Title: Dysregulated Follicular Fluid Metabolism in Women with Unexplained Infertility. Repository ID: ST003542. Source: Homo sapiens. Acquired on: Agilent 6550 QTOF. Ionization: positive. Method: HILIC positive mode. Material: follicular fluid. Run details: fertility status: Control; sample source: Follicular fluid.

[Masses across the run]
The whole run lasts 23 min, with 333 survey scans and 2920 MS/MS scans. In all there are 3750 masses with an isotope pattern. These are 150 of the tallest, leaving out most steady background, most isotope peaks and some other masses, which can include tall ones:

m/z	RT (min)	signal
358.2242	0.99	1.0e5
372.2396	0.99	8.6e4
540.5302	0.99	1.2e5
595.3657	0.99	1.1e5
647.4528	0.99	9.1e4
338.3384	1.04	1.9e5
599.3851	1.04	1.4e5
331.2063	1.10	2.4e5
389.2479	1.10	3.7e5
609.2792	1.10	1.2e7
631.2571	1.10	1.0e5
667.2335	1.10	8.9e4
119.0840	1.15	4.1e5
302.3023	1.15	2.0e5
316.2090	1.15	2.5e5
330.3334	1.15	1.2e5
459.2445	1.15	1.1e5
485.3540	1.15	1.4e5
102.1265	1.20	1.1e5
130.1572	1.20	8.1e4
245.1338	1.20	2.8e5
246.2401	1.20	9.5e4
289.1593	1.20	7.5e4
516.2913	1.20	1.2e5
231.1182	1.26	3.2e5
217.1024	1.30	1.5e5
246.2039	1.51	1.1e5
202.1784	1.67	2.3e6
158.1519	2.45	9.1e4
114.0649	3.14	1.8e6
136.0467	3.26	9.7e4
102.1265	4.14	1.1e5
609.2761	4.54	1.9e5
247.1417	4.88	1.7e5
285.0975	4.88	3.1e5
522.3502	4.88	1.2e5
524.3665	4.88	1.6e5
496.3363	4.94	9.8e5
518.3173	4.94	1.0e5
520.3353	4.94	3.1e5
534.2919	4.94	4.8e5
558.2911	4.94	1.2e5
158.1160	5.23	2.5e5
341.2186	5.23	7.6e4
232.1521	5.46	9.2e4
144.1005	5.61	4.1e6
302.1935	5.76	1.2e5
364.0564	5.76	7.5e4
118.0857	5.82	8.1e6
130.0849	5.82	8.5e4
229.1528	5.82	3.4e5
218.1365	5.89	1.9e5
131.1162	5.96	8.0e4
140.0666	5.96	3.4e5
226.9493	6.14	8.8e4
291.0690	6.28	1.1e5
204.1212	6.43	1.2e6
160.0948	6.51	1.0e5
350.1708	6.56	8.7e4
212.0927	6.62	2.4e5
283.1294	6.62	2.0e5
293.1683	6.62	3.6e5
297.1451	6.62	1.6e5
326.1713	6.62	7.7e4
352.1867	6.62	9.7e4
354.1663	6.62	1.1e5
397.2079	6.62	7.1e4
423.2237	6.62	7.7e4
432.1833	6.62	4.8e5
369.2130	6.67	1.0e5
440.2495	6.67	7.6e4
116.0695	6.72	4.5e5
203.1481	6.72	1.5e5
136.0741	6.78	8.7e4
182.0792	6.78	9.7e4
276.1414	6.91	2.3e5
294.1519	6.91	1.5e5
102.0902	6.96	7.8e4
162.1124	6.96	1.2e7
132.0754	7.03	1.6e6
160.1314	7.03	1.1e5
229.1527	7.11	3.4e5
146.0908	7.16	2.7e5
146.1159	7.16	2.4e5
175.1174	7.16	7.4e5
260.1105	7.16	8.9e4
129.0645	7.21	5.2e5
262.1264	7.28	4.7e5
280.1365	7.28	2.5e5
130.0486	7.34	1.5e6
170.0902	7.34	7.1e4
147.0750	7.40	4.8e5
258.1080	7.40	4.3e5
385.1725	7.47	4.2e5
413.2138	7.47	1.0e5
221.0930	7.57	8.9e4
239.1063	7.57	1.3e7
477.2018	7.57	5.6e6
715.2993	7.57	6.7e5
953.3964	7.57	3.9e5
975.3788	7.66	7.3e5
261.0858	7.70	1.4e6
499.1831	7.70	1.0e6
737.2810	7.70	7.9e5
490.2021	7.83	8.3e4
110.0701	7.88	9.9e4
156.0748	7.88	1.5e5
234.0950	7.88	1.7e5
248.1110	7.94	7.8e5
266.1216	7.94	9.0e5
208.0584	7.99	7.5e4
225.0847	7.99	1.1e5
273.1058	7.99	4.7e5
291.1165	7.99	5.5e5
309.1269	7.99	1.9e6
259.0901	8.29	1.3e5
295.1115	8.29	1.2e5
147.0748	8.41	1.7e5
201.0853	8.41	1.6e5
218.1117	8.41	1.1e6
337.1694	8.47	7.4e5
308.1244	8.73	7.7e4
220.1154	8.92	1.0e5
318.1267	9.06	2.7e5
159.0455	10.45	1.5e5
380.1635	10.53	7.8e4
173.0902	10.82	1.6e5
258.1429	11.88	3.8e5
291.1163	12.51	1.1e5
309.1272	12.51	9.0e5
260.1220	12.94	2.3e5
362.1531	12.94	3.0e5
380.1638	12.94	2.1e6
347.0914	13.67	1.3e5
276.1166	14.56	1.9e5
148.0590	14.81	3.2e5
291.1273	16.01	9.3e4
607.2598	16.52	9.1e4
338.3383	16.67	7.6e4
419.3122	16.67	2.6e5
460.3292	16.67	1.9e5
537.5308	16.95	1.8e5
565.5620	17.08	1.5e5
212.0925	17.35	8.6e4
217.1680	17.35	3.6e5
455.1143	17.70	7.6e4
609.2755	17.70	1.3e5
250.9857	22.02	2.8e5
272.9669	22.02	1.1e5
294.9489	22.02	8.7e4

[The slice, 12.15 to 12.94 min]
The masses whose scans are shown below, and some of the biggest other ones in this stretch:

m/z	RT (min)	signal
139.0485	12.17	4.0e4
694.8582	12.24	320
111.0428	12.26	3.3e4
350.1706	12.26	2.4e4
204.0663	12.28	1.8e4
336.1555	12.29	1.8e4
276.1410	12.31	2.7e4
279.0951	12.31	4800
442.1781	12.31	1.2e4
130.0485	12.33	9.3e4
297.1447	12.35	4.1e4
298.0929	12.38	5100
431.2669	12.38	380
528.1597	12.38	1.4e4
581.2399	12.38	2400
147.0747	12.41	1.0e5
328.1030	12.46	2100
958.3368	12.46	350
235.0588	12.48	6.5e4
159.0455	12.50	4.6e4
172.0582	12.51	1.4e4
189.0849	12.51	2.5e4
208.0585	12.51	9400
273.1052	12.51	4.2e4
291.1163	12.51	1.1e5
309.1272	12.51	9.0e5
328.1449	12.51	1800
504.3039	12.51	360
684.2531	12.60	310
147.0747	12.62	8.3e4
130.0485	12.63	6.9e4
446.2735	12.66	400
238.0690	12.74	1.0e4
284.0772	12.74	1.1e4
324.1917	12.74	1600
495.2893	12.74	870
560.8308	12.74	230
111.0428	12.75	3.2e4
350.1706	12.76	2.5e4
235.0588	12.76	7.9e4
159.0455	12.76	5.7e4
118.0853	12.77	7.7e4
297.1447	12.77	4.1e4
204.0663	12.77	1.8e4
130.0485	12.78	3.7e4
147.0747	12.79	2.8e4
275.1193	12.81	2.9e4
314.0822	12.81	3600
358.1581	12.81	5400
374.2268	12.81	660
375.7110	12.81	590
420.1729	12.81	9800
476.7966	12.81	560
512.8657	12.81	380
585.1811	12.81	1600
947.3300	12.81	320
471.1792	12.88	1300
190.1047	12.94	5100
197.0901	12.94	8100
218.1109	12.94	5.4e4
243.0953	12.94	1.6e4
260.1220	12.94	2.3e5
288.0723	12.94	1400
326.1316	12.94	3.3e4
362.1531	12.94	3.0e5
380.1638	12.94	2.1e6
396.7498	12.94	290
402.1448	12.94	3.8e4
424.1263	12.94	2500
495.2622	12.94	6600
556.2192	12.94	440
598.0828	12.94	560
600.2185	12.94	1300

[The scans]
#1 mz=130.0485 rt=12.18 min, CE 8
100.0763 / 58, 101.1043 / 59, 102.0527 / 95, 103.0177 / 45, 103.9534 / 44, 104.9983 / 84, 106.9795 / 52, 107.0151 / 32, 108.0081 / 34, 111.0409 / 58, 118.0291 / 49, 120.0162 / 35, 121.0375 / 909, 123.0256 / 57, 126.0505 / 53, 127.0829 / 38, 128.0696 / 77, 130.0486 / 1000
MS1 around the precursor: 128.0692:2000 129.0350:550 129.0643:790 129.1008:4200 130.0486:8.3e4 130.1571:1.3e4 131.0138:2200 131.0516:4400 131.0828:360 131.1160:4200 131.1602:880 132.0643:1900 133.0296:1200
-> The ion is C5H8NO3+. Possibly formed in the source.

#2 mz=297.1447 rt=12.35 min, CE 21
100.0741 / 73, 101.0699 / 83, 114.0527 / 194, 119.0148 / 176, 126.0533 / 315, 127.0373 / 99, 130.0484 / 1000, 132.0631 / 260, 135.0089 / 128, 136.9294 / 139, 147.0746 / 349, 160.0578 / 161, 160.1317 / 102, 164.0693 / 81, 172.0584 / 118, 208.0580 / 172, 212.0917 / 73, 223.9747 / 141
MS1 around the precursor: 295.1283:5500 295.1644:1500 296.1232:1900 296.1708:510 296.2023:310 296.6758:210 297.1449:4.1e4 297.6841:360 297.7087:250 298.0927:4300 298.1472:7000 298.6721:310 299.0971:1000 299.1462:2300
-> Small ions: 147.0746 C5H11N2O3+, 130.0484 C5H8NO3+, 101.0699 C4H9N2O+. No confident formula. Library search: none.

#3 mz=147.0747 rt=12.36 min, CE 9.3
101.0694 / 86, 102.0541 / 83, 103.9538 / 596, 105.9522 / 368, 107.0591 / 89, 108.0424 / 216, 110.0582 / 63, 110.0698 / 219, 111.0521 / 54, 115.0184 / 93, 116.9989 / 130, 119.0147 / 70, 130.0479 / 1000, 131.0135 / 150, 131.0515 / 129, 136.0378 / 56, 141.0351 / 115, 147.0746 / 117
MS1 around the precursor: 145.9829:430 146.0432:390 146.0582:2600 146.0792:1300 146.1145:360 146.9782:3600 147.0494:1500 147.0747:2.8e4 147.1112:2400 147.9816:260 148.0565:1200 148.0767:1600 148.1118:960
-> Best ion formula, uncertain: C5H11N2O3+. This ion alone may not settle the call. Some main peaks are unassigned, so the spectrum may be mixed.

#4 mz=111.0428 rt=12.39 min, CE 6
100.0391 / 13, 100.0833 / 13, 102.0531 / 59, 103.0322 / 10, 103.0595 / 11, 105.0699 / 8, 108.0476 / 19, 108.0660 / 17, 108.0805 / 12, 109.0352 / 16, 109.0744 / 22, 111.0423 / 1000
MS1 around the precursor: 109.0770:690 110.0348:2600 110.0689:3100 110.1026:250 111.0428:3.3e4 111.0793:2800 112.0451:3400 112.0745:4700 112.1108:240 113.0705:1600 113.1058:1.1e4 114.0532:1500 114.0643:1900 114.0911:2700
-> No confident formula. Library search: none.

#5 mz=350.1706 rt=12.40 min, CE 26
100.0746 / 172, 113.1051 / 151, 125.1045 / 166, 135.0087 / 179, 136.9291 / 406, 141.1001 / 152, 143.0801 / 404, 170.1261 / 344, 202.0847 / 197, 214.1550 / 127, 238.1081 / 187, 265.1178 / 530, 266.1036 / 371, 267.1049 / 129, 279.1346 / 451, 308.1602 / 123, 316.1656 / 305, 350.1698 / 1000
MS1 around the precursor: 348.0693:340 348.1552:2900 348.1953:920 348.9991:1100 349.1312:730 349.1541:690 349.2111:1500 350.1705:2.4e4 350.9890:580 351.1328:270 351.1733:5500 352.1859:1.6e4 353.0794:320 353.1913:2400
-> Mass differences fit C2H2O to 308.1602. Small ions: 143.0801 C6H11N2O2+. No confident formula. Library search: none.

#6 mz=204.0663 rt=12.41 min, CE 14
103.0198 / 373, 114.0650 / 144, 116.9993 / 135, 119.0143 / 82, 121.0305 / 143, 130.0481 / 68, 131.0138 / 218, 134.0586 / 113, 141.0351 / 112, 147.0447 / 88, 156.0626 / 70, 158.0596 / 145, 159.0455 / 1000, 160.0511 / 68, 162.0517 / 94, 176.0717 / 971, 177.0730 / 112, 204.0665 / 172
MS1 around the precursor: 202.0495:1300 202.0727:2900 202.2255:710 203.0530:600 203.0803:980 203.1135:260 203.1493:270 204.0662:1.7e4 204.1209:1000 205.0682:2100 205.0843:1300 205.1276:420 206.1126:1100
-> Mass differences fit CO to 176.0717, CH3NO to 159.0455. Ranked ion formulas (unconfirmed): C8H14NO3S+ 0.66. Assuming C8H14NO3S+: assigned ions: 176.0717 C7H14NO2S+, 159.0455 C7H11O2S+, 141.0351 C7H9OS+, 134.0586 C8H8NO+, 130.0481 C5H8NO3+, 121.0305 C4H9O2S+, 119.0143 C4H7O2S+, 116.9993 C4H5O2S+, 103.0198 C4H7OS+. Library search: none.

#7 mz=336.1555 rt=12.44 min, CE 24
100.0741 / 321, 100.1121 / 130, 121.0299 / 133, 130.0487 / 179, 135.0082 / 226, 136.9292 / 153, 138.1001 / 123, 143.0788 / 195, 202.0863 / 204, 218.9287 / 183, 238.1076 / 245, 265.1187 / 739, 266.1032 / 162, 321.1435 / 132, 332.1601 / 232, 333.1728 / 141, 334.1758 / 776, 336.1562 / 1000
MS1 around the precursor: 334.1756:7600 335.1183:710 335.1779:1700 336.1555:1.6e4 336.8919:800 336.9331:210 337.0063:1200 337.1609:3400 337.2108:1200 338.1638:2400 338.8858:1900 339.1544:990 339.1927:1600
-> Small ions: 130.0487 C5H8NO3+, 100.1121 C6H14N+. No confident formula. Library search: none.

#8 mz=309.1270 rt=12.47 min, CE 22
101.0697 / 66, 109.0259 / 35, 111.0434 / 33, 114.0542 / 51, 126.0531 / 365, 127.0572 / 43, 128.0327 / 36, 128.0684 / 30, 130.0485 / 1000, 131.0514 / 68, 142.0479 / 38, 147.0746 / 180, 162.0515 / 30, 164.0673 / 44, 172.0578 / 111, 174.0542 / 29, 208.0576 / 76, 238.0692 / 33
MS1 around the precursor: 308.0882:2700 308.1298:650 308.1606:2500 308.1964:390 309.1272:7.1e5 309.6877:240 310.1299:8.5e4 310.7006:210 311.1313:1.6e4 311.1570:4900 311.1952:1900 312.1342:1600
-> C11H21N2O8+; most likely C11H20N2O8 as [M+H]+. No structure assigned. Class: Carboxylic acids and derivatives.
Candidates for C11H20N2O8 [M+H]+, with the chance of each:
  NC(=O)CCC(NC1OC(CO)C(O)C(O)C1O)C(=O)O 0.18
  NC(=O)CCC(NC(C=O)C(O)C(O)C(O)CO)C(=O)O (in silico) 0.03
  none of these 0.79
Peak formulas, by exact mass:
  101.0697: C4H9N2O+
  114.0542: C5H8NO2+ (C6H13NO6 lost)
  126.0531: C6H8NO2+ (C5H13NO6 lost)
  130.0485: C5H8NO3+ (C6H13NO5 lost)
  147.0746: C5H11N2O3+ (C6H10O5 lost)
  208.0576: C10H10NO4+

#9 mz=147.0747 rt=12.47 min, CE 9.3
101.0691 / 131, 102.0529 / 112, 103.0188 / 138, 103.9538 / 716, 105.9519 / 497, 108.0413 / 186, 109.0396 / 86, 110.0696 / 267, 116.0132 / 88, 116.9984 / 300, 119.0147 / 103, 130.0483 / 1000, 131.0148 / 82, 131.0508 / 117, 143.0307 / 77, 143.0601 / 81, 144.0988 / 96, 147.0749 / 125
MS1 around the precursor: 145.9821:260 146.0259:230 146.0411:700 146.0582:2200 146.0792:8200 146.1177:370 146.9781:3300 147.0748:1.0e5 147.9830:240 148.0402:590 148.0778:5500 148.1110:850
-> Best ion formula, uncertain: C5H11N2O3+. The call may need more than this one scan. Some main peaks are unassigned, so the spectrum may be mixed.

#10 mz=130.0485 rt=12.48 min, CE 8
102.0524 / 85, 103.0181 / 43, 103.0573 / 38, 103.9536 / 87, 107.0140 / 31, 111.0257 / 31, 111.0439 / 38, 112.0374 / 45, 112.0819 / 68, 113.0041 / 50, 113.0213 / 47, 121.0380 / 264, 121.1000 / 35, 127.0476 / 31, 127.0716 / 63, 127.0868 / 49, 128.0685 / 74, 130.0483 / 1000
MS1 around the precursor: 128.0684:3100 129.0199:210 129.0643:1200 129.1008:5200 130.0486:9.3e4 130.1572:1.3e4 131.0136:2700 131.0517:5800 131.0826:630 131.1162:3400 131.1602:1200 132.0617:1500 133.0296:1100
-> Best ion formula, uncertain: C5H8NO3+.

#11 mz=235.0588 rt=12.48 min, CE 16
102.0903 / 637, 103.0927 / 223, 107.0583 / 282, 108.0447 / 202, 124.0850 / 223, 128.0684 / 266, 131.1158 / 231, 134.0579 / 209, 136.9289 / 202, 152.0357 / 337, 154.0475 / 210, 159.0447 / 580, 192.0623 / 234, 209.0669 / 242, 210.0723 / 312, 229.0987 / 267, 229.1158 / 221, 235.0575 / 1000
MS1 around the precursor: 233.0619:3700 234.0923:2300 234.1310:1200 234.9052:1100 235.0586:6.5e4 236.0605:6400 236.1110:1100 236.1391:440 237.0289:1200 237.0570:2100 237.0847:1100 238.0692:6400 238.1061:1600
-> Small ions: 124.0850 C6H10N3+. No confident formula. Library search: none.

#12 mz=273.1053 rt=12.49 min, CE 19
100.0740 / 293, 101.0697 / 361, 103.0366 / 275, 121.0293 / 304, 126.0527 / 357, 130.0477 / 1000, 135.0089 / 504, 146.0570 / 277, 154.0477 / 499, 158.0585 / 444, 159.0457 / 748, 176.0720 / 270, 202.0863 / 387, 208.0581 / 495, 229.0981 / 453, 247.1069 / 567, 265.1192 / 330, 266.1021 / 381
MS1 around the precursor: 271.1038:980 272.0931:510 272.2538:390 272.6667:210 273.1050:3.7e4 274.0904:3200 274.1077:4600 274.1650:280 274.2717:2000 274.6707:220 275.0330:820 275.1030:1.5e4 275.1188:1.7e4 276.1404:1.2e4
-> The ion is C11H17N2O6+. Possibly formed in the source.

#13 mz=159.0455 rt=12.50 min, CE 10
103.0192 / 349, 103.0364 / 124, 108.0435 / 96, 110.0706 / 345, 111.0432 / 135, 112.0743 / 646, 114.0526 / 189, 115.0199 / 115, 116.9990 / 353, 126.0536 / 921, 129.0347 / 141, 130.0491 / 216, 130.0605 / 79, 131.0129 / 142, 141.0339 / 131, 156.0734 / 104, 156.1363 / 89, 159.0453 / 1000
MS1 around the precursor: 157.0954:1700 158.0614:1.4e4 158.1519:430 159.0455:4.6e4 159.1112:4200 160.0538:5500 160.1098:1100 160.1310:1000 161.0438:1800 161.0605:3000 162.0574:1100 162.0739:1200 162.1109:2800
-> Mass differences fit H2O to 141.0339, CH2O to 129.0347, C3H6 to 116.9990, CH4S to 111.0432. No confident formula. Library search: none.

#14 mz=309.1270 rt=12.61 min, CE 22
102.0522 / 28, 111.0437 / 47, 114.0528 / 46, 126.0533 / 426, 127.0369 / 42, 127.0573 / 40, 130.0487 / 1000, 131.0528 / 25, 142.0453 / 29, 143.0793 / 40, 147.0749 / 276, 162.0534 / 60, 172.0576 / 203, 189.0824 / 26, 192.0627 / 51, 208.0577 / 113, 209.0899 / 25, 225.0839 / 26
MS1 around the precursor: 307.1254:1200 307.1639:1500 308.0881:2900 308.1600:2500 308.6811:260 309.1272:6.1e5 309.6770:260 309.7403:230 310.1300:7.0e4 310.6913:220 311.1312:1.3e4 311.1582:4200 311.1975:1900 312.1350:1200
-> C11H21N2O8+; most likely C11H20N2O8 as [M+H]+. No structure assigned. Class: Carboxylic acids and derivatives.
Candidates for C11H20N2O8 [M+H]+, with the chance of each:
  NC(=O)CCC(NC1OC(CO)C(O)C(O)C1O)C(=O)O 0.18
  NC(=O)CCC(NC(C=O)C(O)C(O)C(O)CO)C(=O)O (in silico) 0.03
  none of these 0.79
Peak formulas, by exact mass:
  111.0437: C6H7O2+ (C5H14N2O6 lost)
  126.0533: C6H8NO2+ (C5H13NO6 lost)
  130.0487: C5H8NO3+ (C6H13NO5 lost)
  147.0749: C5H11N2O3+ (C6H10O5 lost)
  162.0534: C9H8NO2+
  208.0577: C10H10NO4+

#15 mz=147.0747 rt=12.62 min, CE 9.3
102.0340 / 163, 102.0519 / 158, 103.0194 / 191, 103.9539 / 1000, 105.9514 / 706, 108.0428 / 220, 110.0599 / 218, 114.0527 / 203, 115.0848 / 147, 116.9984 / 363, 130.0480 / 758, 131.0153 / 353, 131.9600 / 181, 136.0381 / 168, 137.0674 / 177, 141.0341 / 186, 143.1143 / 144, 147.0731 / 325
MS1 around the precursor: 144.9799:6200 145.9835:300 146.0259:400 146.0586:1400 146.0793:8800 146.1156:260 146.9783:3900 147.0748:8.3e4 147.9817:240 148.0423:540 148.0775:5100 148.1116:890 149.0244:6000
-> Best ion formula, uncertain: C5H11N2O3+. Possibly formed in the source. Some main peaks are unassigned, so the spectrum may be mixed.

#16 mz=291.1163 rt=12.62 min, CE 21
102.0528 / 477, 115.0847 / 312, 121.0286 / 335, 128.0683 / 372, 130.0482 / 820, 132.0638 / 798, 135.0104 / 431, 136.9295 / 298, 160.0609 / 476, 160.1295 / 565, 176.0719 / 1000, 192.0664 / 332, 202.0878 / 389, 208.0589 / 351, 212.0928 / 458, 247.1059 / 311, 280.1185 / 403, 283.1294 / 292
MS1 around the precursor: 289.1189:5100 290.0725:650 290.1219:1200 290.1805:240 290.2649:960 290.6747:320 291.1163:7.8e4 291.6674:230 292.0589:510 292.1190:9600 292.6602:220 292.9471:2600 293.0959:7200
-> The ion is C11H19N2O7+. This ion alone may not settle the call.

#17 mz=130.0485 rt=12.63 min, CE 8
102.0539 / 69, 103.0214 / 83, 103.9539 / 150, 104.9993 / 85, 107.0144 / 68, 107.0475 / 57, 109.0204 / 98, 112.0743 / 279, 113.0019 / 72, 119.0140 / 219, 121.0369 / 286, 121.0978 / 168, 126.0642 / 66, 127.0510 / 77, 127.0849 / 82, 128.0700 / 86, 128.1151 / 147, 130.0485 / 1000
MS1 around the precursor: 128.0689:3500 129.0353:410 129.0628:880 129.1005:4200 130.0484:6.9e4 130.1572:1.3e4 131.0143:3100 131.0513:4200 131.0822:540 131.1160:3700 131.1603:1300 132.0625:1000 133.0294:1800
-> Best ion formula, uncertain: C5H8NO3+.

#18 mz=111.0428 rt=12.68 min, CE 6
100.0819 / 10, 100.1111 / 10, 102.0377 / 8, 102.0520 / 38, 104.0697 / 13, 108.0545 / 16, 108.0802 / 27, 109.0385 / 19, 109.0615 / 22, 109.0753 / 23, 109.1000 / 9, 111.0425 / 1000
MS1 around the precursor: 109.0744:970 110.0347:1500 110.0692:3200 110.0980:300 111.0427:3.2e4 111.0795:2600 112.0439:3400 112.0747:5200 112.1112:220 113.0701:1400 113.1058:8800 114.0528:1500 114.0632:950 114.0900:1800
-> No confident formula. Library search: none.

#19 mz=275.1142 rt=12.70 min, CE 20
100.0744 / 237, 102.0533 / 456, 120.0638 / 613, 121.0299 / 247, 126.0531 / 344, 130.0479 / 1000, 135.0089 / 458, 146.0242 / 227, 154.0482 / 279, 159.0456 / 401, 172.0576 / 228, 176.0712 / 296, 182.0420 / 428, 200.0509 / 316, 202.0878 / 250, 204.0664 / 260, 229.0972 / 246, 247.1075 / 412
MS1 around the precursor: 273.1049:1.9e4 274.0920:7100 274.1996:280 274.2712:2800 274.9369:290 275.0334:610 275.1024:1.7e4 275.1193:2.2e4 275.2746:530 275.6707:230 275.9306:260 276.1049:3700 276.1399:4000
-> Small ions: 130.0479 C5H8NO3+, 120.0638 C4H10NO3+, 102.0533 C4H8NO2+. No confident formula. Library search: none.

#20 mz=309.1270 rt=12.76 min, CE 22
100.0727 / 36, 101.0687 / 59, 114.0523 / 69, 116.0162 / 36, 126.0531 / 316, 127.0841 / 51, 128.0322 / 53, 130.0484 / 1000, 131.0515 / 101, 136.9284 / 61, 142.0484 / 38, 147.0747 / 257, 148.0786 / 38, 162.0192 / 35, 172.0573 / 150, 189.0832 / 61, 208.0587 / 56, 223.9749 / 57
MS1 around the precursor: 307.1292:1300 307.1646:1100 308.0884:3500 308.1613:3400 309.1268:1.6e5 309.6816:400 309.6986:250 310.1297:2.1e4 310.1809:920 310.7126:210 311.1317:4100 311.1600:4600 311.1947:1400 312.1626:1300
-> C11H21N2O8+; most likely C11H20N2O8 as [M+H]+. No structure assigned. Class: Carboxylic acids and derivatives.
Candidates for C11H20N2O8 [M+H]+, with the chance of each:
  NC(=O)CCC(NC1OC(CO)C(O)C(O)C1O)C(=O)O 0.17
  NC(=O)CCC(NC(C=O)C(O)C(O)C(O)CO)C(=O)O (in silico) 0.03
  none of these 0.80
Peak formulas, by exact mass:
  126.0531: C6H8NO2+ (C5H13NO6 lost)
  128.0322: C5H6NO3+ (C6H15NO5 lost)
  130.0484: C5H8NO3+ (C6H13NO5 lost)
  147.0747: C5H11N2O3+ (C6H10O5 lost)
  208.0587: C10H10NO4+

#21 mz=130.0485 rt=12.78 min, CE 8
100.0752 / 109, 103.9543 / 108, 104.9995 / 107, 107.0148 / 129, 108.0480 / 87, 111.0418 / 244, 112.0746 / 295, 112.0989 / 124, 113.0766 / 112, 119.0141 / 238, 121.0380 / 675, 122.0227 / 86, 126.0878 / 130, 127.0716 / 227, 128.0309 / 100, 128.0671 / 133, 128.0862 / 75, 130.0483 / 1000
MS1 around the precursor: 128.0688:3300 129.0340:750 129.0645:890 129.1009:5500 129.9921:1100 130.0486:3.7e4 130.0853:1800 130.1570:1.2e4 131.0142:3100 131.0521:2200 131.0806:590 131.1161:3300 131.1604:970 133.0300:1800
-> Best ion formula, uncertain: C5H8NO3+.

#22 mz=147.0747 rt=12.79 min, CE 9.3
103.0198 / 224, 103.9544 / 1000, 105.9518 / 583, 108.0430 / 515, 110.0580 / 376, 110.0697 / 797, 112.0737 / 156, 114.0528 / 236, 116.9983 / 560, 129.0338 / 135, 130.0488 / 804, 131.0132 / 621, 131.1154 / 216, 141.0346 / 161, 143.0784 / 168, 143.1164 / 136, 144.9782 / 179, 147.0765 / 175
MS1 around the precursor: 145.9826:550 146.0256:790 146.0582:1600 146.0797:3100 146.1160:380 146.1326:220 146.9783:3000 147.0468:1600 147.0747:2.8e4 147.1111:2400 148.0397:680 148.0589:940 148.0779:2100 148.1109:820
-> Best ion formula, uncertain: C5H11N2O3+. The call may need more than this one scan. Some main peaks are unassigned, so the spectrum may be mixed.

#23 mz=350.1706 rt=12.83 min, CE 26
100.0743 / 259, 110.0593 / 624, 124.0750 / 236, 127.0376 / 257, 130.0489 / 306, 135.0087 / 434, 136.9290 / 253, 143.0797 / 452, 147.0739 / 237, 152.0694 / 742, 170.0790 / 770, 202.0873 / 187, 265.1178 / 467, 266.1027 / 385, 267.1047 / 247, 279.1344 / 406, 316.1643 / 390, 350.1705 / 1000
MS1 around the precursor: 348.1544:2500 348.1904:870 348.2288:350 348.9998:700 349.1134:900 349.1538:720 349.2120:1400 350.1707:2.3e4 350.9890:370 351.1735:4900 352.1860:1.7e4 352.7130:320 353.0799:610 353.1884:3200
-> Small ions: 143.0797 C6H11N2O2+, 130.0489 C5H8NO3+, 124.0750 C7H10NO+, 110.0593 C6H8NO+. No confident formula. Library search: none.

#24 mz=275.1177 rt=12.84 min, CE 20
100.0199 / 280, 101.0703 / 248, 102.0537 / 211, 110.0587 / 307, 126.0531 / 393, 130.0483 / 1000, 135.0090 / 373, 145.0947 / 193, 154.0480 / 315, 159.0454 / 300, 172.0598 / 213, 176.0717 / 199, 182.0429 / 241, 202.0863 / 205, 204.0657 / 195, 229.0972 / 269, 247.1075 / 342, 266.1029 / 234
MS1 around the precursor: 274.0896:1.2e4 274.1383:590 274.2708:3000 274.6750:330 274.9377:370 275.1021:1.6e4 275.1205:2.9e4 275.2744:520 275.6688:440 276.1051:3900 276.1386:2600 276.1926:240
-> Small ions: 102.0537 C4H8NO2+, 101.0703 C4H9N2O+. No confident formula. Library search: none.

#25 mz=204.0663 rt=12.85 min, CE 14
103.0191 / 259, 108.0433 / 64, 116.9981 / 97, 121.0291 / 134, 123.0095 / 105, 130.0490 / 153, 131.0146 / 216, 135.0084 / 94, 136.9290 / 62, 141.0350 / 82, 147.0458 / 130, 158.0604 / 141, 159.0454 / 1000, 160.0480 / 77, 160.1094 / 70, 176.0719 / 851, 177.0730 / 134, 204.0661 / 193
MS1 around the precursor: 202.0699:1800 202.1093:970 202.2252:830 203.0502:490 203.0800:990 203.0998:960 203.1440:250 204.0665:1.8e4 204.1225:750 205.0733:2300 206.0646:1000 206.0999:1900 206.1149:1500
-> Mass differences fit CO to 176.0719, CH3NO to 159.0454, CH2O2 to 158.0604. Ranked ion formulas (unconfirmed): C8H14NO3S+ 0.52. Assuming C8H14NO3S+: fragment formulas: 176.0719 C7H14NO2S+, 159.0454 C7H11O2S+, 147.0458 C6H11O2S+, 141.0350 C7H9OS+, 131.0146 C5H7O2S+, 130.0490 C5H8NO3+, 123.0095 C3H7O3S+, 108.0433 C6H6NO+. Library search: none.

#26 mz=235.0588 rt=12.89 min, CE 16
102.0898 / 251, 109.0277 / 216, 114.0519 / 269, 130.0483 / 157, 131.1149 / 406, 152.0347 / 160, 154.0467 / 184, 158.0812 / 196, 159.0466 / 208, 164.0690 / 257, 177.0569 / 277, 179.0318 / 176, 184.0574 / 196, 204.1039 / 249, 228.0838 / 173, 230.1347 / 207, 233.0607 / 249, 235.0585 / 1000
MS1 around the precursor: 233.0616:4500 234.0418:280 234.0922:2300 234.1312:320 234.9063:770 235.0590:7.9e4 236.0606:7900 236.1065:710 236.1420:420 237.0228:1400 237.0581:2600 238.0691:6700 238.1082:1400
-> Small ions: 130.0483 C5H8NO3+, 109.0277 C6H5O2+. No confident formula. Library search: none.

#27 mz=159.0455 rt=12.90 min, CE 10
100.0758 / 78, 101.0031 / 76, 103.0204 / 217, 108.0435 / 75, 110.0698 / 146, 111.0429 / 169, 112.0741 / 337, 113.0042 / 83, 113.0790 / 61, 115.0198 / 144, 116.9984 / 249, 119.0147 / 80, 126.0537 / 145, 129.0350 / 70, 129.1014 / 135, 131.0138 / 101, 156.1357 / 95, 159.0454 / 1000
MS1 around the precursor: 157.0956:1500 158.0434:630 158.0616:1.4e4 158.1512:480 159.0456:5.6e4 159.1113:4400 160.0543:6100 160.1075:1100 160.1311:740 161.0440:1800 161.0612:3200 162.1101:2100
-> Mass differences fit C2H4 to 131.0138, C3H6 to 116.9984, C2H6O to 113.0042, CH4S to 111.0429. Small ions: 110.0698 C5H8N3+. Possible markers: 110.0698 (histidine immonium). No confident formula. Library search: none.

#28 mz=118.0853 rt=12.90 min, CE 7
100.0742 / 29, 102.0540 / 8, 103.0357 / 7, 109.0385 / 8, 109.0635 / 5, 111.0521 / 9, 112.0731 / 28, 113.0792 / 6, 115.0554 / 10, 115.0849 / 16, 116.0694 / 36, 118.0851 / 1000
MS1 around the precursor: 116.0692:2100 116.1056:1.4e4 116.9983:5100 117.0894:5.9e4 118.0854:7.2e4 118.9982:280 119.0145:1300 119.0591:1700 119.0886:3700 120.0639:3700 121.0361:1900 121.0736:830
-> The ion is C5H12NO2+.

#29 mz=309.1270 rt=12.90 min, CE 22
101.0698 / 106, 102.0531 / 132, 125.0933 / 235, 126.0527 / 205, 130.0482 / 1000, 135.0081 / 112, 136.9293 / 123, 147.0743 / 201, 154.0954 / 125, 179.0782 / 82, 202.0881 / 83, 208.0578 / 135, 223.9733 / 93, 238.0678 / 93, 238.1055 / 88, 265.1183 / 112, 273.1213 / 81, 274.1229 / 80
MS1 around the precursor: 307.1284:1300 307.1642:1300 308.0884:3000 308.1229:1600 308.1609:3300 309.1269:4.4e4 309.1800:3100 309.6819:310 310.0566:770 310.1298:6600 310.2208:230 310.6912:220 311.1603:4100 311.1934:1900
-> C11H21N2O8+; most likely C11H20N2O8 as [M+H]+. No structure assigned. Class: Carboxylic acids and derivatives. This scan alone may not settle the call.
Candidates for C11H20N2O8 [M+H]+, with the chance of each:
  NC(=O)CCC(NC1OC(CO)C(O)C(O)C1O)C(=O)O 0.16
  NC(=O)CCC(NC(C=O)C(O)C(O)C(O)CO)C(=O)O (in silico) 0.03
  none of these 0.81
Peak formulas, by exact mass:
  101.0698: C4H9N2O+
  130.0482: C5H8NO3+ (C6H13NO5 lost)
  147.0743: C5H11N2O3+ (C6H10O5 lost)
  208.0578: C10H10NO4+
  238.0678: C11H12NO5+

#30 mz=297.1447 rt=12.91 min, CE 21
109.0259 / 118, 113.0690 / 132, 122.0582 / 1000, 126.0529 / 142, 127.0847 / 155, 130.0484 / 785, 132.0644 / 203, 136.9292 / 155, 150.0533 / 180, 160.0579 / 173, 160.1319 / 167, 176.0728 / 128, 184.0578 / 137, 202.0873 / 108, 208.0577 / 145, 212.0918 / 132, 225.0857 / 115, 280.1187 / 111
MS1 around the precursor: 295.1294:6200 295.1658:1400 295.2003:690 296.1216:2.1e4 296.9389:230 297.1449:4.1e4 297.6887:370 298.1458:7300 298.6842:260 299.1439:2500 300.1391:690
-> Mass differences fit NH3 to 280.1187. Small ions: 132.0644 C5H10NO3+, 130.0484 C5H8NO3+. Ranked ion formulas (unconfirmed): C11H25N2O5S+ 0.17. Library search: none.

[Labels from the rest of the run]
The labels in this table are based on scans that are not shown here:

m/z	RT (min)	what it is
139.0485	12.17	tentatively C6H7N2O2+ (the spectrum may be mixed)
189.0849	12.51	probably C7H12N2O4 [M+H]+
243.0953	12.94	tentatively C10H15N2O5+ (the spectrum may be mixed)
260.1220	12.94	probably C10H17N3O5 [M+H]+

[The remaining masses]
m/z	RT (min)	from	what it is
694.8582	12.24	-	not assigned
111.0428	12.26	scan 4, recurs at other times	not assigned (perhaps background, or a peak's tail)
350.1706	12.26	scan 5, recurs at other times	not assigned (perhaps background, or a peak's tail)
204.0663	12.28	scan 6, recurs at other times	not assigned (perhaps background, or a peak's tail)
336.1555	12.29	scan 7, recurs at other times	not assigned (perhaps background, or a peak's tail)
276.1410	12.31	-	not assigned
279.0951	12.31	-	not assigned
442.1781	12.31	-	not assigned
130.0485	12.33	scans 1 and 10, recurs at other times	probably C5H8NO3+ (perhaps background, or a peak's tail)
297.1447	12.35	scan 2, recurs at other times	not assigned (perhaps background, or a peak's tail)
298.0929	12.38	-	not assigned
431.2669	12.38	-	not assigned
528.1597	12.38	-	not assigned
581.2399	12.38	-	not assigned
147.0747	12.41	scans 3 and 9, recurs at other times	tentatively C5H11N2O3+ (the spectrum may be mixed) (perhaps background, or a peak's tail)
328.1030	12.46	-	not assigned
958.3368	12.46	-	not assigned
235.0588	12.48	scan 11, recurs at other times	not assigned (perhaps background, or a peak's tail)
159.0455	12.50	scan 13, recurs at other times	not assigned (perhaps background, or a peak's tail)
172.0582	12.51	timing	probably [M+H-NH3]+ of the molecule that gives 189.0849 (C7H12N2O4)
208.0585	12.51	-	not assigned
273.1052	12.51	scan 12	probably C11H17N2O6+
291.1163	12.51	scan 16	probably C11H19N2O7+
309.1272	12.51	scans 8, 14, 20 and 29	probably C11H20N2O8 [M+H]+
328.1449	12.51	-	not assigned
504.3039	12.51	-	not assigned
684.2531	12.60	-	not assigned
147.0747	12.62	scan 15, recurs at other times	tentatively C5H11N2O3+ (the spectrum may be mixed) (perhaps background, or a peak's tail)
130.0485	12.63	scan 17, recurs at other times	tentatively C5H8NO3+ (perhaps background, or a peak's tail)
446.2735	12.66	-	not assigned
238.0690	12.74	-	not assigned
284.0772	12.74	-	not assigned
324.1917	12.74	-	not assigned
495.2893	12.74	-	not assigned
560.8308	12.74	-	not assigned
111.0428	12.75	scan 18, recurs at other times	not assigned (perhaps background, or a peak's tail)
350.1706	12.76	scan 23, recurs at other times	not assigned (perhaps background, or a peak's tail)
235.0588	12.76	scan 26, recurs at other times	not assigned (perhaps background, or a peak's tail)
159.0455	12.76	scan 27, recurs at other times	not assigned (perhaps background, or a peak's tail)
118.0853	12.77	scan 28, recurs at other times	probably C5H12NO2+ (perhaps background, or a peak's tail)
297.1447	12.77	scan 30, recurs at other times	not assigned (perhaps background, or a peak's tail)
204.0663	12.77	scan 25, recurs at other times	not assigned (perhaps background, or a peak's tail)
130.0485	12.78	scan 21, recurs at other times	tentatively C5H8NO3+ (perhaps background, or a peak's tail)
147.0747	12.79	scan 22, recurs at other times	tentatively C5H11N2O3+ (the spectrum may be mixed) (perhaps background, or a peak's tail)
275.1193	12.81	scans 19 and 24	not assigned
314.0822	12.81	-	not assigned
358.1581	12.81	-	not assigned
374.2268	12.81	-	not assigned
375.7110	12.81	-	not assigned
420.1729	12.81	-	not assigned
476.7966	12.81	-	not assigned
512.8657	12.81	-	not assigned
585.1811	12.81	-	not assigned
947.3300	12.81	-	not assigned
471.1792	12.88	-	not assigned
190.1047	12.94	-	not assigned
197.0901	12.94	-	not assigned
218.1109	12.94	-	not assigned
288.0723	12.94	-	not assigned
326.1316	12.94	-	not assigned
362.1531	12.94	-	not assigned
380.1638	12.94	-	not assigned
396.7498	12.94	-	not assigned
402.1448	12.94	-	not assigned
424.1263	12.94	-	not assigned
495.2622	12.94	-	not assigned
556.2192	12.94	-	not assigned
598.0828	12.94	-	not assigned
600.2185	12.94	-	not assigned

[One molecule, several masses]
- At 12.51 min, 2 masses probably come from one molecule, C7H12N2O4: 189.0849 [M+H]+ and 172.0582 [M+H-NH3]+.